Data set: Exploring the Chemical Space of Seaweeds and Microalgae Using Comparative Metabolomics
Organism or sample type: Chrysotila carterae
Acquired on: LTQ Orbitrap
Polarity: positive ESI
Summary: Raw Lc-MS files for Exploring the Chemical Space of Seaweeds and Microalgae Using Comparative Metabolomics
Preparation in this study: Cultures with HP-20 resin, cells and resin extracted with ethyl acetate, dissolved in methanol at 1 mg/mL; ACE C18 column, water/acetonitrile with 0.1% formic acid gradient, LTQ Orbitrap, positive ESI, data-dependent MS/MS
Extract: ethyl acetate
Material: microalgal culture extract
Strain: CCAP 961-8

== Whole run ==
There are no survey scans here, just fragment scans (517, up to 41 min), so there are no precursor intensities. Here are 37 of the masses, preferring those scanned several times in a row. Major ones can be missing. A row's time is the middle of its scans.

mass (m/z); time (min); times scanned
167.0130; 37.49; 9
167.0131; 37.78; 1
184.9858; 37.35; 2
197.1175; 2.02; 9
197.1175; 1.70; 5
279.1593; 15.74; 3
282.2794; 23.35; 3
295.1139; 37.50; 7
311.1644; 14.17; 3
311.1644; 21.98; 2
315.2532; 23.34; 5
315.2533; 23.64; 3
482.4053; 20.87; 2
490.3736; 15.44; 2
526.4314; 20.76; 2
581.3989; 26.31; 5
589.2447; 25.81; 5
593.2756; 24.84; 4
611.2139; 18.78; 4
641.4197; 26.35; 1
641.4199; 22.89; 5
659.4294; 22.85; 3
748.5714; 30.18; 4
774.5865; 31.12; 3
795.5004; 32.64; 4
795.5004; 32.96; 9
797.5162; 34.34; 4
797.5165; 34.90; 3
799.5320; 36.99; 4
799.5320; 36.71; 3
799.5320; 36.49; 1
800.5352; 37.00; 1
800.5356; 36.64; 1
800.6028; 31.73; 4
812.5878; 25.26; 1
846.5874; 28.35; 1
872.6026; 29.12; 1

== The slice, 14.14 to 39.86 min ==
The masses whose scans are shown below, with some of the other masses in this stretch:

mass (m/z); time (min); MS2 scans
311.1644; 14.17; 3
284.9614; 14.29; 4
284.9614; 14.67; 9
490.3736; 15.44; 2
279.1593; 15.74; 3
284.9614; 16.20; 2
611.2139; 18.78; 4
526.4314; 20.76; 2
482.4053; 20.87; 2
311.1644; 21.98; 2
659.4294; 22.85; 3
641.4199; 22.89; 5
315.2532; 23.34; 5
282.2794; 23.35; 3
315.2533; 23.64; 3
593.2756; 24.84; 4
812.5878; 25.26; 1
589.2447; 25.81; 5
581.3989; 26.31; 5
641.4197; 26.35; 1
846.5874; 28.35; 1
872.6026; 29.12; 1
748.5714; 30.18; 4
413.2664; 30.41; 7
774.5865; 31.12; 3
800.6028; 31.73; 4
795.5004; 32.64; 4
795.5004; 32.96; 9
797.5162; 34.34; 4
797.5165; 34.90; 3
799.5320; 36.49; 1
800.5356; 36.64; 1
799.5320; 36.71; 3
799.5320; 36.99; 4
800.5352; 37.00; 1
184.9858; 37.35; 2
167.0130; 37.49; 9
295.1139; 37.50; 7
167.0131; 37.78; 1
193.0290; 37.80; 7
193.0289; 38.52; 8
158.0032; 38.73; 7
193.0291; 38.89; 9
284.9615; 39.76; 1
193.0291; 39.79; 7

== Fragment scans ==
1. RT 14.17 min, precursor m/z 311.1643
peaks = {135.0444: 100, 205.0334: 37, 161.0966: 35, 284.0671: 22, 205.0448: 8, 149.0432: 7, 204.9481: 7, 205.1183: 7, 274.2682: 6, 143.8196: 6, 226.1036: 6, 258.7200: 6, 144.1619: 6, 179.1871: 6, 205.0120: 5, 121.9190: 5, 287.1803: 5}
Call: [M+H]+ of C20H22O3; a weak lead is Avobenzone, COc1ccc(C(=O)CC(=O)c2ccc(C(C)(C)C)cc2)cc1 or something close to it. Class: Linear 1,3-diarylpropanoids. A better scan would help confirm this.
Peak assignments: 135.0444 = C8H7O2+ | 161.0966 = C11H13O+
Possible structures for C20H22O3 [M+H]+ (probability): 36% Avobenzone, COc1ccc(C(=O)CC(=O)c2ccc(C(C)(C)C)cc2)cc1 | 64% none of these

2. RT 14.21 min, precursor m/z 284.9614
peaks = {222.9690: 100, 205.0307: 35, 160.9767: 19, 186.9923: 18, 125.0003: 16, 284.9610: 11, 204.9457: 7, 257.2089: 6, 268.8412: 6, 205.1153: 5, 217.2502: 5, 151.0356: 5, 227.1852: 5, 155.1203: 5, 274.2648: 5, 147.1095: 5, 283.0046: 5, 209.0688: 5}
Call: Composition C6H13Cl3O4P+; not identified further. A better scan would help confirm this.

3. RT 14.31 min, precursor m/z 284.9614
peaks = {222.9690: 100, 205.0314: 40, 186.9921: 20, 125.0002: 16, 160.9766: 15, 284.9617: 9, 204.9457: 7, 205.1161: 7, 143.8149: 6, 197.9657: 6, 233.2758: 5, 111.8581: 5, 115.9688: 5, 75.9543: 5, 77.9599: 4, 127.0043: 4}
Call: Composition C6H13Cl3O4P+; not identified further. A better scan would help confirm this.

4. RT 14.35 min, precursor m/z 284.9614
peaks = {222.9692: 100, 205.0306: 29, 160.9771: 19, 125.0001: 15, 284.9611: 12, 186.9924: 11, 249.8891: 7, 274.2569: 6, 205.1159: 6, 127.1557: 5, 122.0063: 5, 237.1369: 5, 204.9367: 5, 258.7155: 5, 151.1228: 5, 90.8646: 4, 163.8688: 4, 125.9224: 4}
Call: Composition C6H13Cl3O4P+; not identified further. A better scan would help confirm this.

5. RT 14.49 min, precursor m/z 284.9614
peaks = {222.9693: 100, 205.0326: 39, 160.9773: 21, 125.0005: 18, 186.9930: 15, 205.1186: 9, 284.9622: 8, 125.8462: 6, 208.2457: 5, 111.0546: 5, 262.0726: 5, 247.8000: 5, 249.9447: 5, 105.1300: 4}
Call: Composition C6H13Cl3O4P+; not identified further. A better scan would help confirm this.

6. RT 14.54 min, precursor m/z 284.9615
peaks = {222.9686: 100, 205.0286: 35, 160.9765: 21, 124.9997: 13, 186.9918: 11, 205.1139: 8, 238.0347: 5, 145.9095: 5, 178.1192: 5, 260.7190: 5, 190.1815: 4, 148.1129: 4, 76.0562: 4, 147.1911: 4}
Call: Likely Tris(2-chloroethyl) phosphate, O=P(OCCCl)(OCCCl)OCCCl (C6H12Cl3O4P, [M+H]+). Class: Organic phosphoric acids and derivatives. A better scan would help confirm this.
Possible structures for C6H12Cl3O4P [M+H]+ (probability): 81% Tris(2-chloroethyl) phosphate, O=P(OCCCl)(OCCCl)OCCCl | 19% none of these

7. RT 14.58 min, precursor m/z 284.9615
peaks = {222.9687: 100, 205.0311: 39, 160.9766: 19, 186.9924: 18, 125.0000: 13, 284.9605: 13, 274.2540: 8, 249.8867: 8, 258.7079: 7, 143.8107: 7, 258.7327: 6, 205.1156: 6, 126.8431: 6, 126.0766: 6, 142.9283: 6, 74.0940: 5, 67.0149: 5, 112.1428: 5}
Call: Tentatively Tris(2-chloroethyl) phosphate, O=P(OCCCl)(OCCCl)OCCCl (C6H12Cl3O4P, [M+H]+). A better scan would help confirm this.
Possible structures for C6H12Cl3O4P [M+H]+ (probability): 65% Tris(2-chloroethyl) phosphate, O=P(OCCCl)(OCCCl)OCCCl | 35% none of these

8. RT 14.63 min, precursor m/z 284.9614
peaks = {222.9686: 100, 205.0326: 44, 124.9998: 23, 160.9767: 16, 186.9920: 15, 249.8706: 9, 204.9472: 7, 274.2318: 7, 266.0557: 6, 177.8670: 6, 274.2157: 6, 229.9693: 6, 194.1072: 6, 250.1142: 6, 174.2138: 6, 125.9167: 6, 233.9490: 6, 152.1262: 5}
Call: Tentatively Tris(2-chloroethyl) phosphate, O=P(OCCCl)(OCCCl)OCCCl (C6H12Cl3O4P, [M+H]+). A better scan would help confirm this.
Possible structures for C6H12Cl3O4P [M+H]+ (probability): 65% Tris(2-chloroethyl) phosphate, O=P(OCCCl)(OCCCl)OCCCl | 35% none of these

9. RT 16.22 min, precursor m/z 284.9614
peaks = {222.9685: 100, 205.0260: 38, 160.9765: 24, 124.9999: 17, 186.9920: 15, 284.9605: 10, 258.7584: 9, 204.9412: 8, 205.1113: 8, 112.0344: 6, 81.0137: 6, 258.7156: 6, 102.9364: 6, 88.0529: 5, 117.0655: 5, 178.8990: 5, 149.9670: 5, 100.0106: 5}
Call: Likely Tris(2-chloroethyl) phosphate, O=P(OCCCl)(OCCCl)OCCCl (C6H12Cl3O4P, [M+H]+). Class: Organic phosphoric acids and derivatives.
Possible structures for C6H12Cl3O4P [M+H]+ (probability): 70% Tris(2-chloroethyl) phosphate, O=P(OCCCl)(OCCCl)OCCCl | 30% none of these

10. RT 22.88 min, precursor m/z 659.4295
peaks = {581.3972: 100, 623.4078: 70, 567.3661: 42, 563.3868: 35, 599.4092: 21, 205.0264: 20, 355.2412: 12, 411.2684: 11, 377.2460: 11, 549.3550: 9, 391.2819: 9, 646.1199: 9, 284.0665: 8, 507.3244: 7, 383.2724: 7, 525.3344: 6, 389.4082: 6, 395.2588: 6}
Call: Tentatively Fucoxanthin, CC(=O)OC1CC(C)(C)C(=C=CC(C)=CC=CC(C)=CC=CC=C(C)C=CC=C(C)C(=O)CC23OC2(C)CC(O)CC3(C)C)C(C)(O)C1 (C42H58O6, [M+H]+).
Peak assignments: 355.2412 = C27H31+ | 383.2724 = C29H35+ | 395.2588 = C26H35O3+ | 411.2684 = C30H35O+ | 563.3868 = C40H51O2+ | 581.3972 = C40H53O3+ | 599.4092 = C40H55O4+ | 623.4078 = C42H55O4+
Possible structures for C42H58O6 [M+H]+ (probability): 68% Fucoxanthin, CC(=O)OC1CC(C)(C)C(=C=CC(C)=CC=CC(C)=CC=CC=C(C)C=CC=C(C)C(=O)CC23OC2(C)CC(O)CC3(C)C)C(C)(O)C1 | 32% none of these

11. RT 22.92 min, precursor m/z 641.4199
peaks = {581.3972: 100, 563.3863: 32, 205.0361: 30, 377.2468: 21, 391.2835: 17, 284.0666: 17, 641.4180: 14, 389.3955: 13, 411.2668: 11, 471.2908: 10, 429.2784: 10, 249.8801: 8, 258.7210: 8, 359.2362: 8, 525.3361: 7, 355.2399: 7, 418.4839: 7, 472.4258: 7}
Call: Comes out with scan 10, and the two masses fit one molecule, C42H58O6, as [M+H]+ there and [M+H-H2O]+ here. [M+H-H2O]+ of C42H58O6; a weak lead is Fucoxanthin, CC(=O)OC1CC(C)(C)C(=C=CC(C)=CC=CC(C)=CC=CC=C(C)C=CC=C(C)C(=O)CC23OC2(C)CC(O)CC3(C)C)C(C)(O)C1 or something close to it.
Peak assignments: 359.2362 = C26H31O+ | 377.2468 = C26H33O2+ | 391.2835 = C24H39O4+ | 429.2784 = C30H37O2+ | 525.3361 = C36H45O3+ | 581.3972 = C40H53O3+ | 641.4180 = precursor
Possible structures for C42H58O6 [M+H-H2O]+ (probability): 26% Fucoxanthin, CC(=O)OC1CC(C)(C)C(=C=CC(C)=CC=CC(C)=CC=CC=C(C)C=CC=C(C)C(=O)CC23OC2(C)CC(O)CC3(C)C)C(C)(O)C1 | 74% none of these

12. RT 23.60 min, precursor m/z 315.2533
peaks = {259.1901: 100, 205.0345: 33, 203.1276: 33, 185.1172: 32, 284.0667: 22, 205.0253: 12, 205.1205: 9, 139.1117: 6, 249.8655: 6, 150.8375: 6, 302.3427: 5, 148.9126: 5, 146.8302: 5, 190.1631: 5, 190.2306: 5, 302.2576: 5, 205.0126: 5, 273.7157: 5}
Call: [M+H]+ of C18H34O4; a weak lead is Dibutyl sebacate, CCCCOC(=O)CCCCCCCCC(=O)OCCCC or something close to it. Class: Fatty Acyls. A better scan would help confirm this.
Peak assignments: 139.1117 = C9H15O+ | 185.1172 = C10H17O3+ | 203.1276 = C10H19O4+ | 259.1901 = C14H27O4+
Possible structures for C18H34O4 [M+H]+ (probability): 35% Dibutyl sebacate, CCCCOC(=O)CCCCCCCCC(=O)OCCCC | 3% 10-octoxy-10-oxodecanoic acid, CCCCCCCCOC(=O)CCCCCCCCC(=O)O | 62% none of these

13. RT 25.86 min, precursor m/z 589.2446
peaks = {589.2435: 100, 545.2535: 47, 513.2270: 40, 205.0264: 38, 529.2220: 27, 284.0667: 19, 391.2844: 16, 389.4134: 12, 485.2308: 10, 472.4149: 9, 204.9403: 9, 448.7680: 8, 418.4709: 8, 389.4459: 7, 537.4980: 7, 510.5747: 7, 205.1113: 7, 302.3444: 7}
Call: Neutral losses: CO2 to 545.2535, C2H4O2 to 529.2220. No formula scored well. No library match.

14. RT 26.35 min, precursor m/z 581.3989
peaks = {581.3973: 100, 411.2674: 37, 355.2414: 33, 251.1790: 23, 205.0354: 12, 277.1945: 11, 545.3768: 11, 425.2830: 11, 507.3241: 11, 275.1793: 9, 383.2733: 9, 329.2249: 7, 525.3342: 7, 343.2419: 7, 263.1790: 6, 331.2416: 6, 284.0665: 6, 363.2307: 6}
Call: Ion C40H53O3+, likely [M+H]+ of C40H52O3; structure open. Class: Prenol lipids.
Peak assignments: 251.1790 = C19H23+ | 263.1790 = C20H23+ | 275.1793 = C21H23+ | 277.1945 = C21H25+ | 331.2416 = C25H31+ | 343.2419 = C26H31+ | 355.2414 = C27H31+ | 383.2733 = C29H35+ | 411.2674 = C30H35O+ | 425.2830 = C31H37O+ | 545.3768 = C40H49O+ | 581.3973 = precursor

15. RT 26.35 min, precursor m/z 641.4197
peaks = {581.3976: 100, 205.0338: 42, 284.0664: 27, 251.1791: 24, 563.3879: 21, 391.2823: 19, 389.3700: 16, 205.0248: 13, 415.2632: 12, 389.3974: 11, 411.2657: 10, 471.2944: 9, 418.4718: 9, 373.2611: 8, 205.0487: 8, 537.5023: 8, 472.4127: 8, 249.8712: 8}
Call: Composition C42H57O5+; not identified further. Class: Prenol lipids. A better scan would help confirm this.
Peak assignments: 205.0487 = C11H9O4+ | 251.1791 = C19H23+ | 415.2632 = C29H35O2+ | 563.3879 = C40H51O2+ | 581.3976 = C40H53O3+
Possible structures for C42H58O6 [M+H-H2O]+ (probability): 23% Fucoxanthin, CC(=O)OC1CC(C)(C)C(=C=CC(C)=CC=CC(C)=CC=CC=C(C)C=CC=C(C)C(=O)CC23OC2(C)CC(O)CC3(C)C)C(C)(O)C1 | 77% none of these

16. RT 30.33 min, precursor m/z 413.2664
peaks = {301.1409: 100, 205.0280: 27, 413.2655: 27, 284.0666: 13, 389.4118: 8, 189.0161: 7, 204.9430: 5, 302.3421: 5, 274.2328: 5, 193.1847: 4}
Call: [M+Na]+ of C24H38O4; a weak lead is Diisooctyl phthalate, CC(C)CCCCCOC(=O)c1ccccc1C(=O)OCCCCCC(C)C or something close to it. Class: Benzene and substituted derivatives.
Peak assignments: 189.0161 = C8H6NaO4+ | 301.1409 = C16H22NaO4+ | 413.2655 = precursor

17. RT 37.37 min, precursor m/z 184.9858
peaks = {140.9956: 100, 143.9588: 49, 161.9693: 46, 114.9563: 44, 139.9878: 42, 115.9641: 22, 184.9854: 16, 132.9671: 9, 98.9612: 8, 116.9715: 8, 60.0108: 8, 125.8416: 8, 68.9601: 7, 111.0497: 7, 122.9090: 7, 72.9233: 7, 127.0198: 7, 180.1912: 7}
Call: Likely inorganic or metal-containing ion.

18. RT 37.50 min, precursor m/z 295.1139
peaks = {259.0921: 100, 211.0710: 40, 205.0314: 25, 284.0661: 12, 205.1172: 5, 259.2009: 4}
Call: Ion formula probably C10H19N2O8+. A better scan would help confirm this.
Peak assignments: 211.0710 = C9H11N2O4+ | 259.0921 = C10H15N2O6+

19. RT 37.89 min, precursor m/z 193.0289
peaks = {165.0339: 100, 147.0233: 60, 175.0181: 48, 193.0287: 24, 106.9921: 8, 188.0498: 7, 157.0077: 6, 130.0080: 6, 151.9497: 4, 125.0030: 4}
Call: Neutral losses: H2O to 175.0181, CO to 165.0339, CH2O2 to 147.0233. No formula scored well. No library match.

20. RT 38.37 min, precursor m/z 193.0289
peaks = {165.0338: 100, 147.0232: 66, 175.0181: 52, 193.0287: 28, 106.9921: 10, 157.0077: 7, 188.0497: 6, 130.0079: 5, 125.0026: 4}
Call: Neutral losses: H2O to 175.0181, CO to 165.0338, CH2O2 to 147.0232. No formula scored well. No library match.

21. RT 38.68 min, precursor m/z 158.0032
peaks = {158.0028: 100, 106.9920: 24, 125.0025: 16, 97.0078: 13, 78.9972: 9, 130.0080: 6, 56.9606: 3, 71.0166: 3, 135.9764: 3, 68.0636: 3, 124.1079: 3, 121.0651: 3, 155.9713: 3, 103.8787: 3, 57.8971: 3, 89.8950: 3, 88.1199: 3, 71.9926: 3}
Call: Neutral losses: CO to 130.0080. No formula scored well. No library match.

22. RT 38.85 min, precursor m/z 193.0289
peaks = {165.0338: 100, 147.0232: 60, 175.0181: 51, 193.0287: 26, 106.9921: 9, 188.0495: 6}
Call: Neutral losses: H2O to 175.0181, CO to 165.0338, CH2O2 to 147.0232. No formula scored well. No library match.

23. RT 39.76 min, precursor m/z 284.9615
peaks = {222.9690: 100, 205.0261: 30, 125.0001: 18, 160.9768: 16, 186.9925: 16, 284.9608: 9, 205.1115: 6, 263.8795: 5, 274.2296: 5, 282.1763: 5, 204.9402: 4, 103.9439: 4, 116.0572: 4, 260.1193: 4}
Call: Composition C6H13Cl3O4P+; not identified further. A better scan would help confirm this.

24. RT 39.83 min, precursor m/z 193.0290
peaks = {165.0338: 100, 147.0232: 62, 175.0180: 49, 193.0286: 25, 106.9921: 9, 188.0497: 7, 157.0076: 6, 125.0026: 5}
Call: Neutral losses: H2O to 175.0180, CO to 165.0338, CH2O2 to 147.0232. No formula scored well. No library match.

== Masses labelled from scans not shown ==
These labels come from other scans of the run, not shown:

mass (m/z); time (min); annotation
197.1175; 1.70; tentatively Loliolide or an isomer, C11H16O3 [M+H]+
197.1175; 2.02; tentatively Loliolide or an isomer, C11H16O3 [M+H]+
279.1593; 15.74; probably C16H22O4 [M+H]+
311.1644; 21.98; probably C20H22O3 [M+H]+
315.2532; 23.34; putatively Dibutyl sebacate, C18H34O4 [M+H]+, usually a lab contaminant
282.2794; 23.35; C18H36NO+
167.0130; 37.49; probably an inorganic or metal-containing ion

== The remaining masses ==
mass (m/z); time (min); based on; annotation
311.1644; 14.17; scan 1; tentatively Avobenzone or an isomer, C20H22O3 [M+H]+
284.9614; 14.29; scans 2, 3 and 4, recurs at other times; probably C6H13Cl3O4P+ (perhaps background, or a peak's tail)
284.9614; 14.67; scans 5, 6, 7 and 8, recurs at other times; likely Tris(2-chloroethyl) phosphate, C6H12Cl3O4P [M+H]+, usually a lab contaminant (perhaps background, or a peak's tail)
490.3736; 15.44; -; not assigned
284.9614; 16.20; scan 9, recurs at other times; likely Tris(2-chloroethyl) phosphate, C6H12Cl3O4P [M+H]+, usually a lab contaminant (perhaps background, or a peak's tail)
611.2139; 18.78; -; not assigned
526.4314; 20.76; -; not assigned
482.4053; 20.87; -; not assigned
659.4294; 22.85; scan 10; tentatively Fucoxanthin, C42H58O6 [M+H]+
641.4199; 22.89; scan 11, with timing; probably [M+H-H2O]+ of the molecule that gives 659.4294 (tentatively Fucoxanthin)
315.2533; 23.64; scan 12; tentatively Dibutyl sebacate or an isomer, C18H34O4 [M+H]+, usually a lab contaminant
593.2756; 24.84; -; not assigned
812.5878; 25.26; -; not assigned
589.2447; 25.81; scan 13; not assigned
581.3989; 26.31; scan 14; probably C40H52O3 [M+H]+
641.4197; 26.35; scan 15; probably C42H57O5+
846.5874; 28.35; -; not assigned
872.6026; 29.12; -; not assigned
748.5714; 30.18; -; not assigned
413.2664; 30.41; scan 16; tentatively Diisooctyl phthalate or an isomer, C24H38O4 [M+Na]+, usually a lab contaminant
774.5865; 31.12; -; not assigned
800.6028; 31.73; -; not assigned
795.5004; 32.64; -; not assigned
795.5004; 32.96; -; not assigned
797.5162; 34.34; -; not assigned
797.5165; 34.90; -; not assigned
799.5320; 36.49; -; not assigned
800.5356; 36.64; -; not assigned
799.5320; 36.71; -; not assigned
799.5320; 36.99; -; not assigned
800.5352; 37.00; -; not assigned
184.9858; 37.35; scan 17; probably an inorganic or metal-containing ion
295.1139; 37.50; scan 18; tentatively C10H19N2O8+
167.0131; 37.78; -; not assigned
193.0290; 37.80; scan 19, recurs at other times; not assigned (perhaps background, or a peak's tail)
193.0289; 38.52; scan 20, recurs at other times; not assigned (perhaps background, or a peak's tail)
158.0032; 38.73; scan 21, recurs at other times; not assigned (perhaps background, or a peak's tail)
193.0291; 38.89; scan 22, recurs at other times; not assigned (perhaps background, or a peak's tail)
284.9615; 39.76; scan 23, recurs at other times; probably C6H13Cl3O4P+ (perhaps background, or a peak's tail)
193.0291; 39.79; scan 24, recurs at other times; not assigned (perhaps background, or a peak's tail)

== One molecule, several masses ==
- At 22.85 min, 2 masses probably come from one molecule, tentatively Fucoxanthin (C42H58O6): 659.4294 [M+H]+ and 641.4199 [M+H-H2O]+.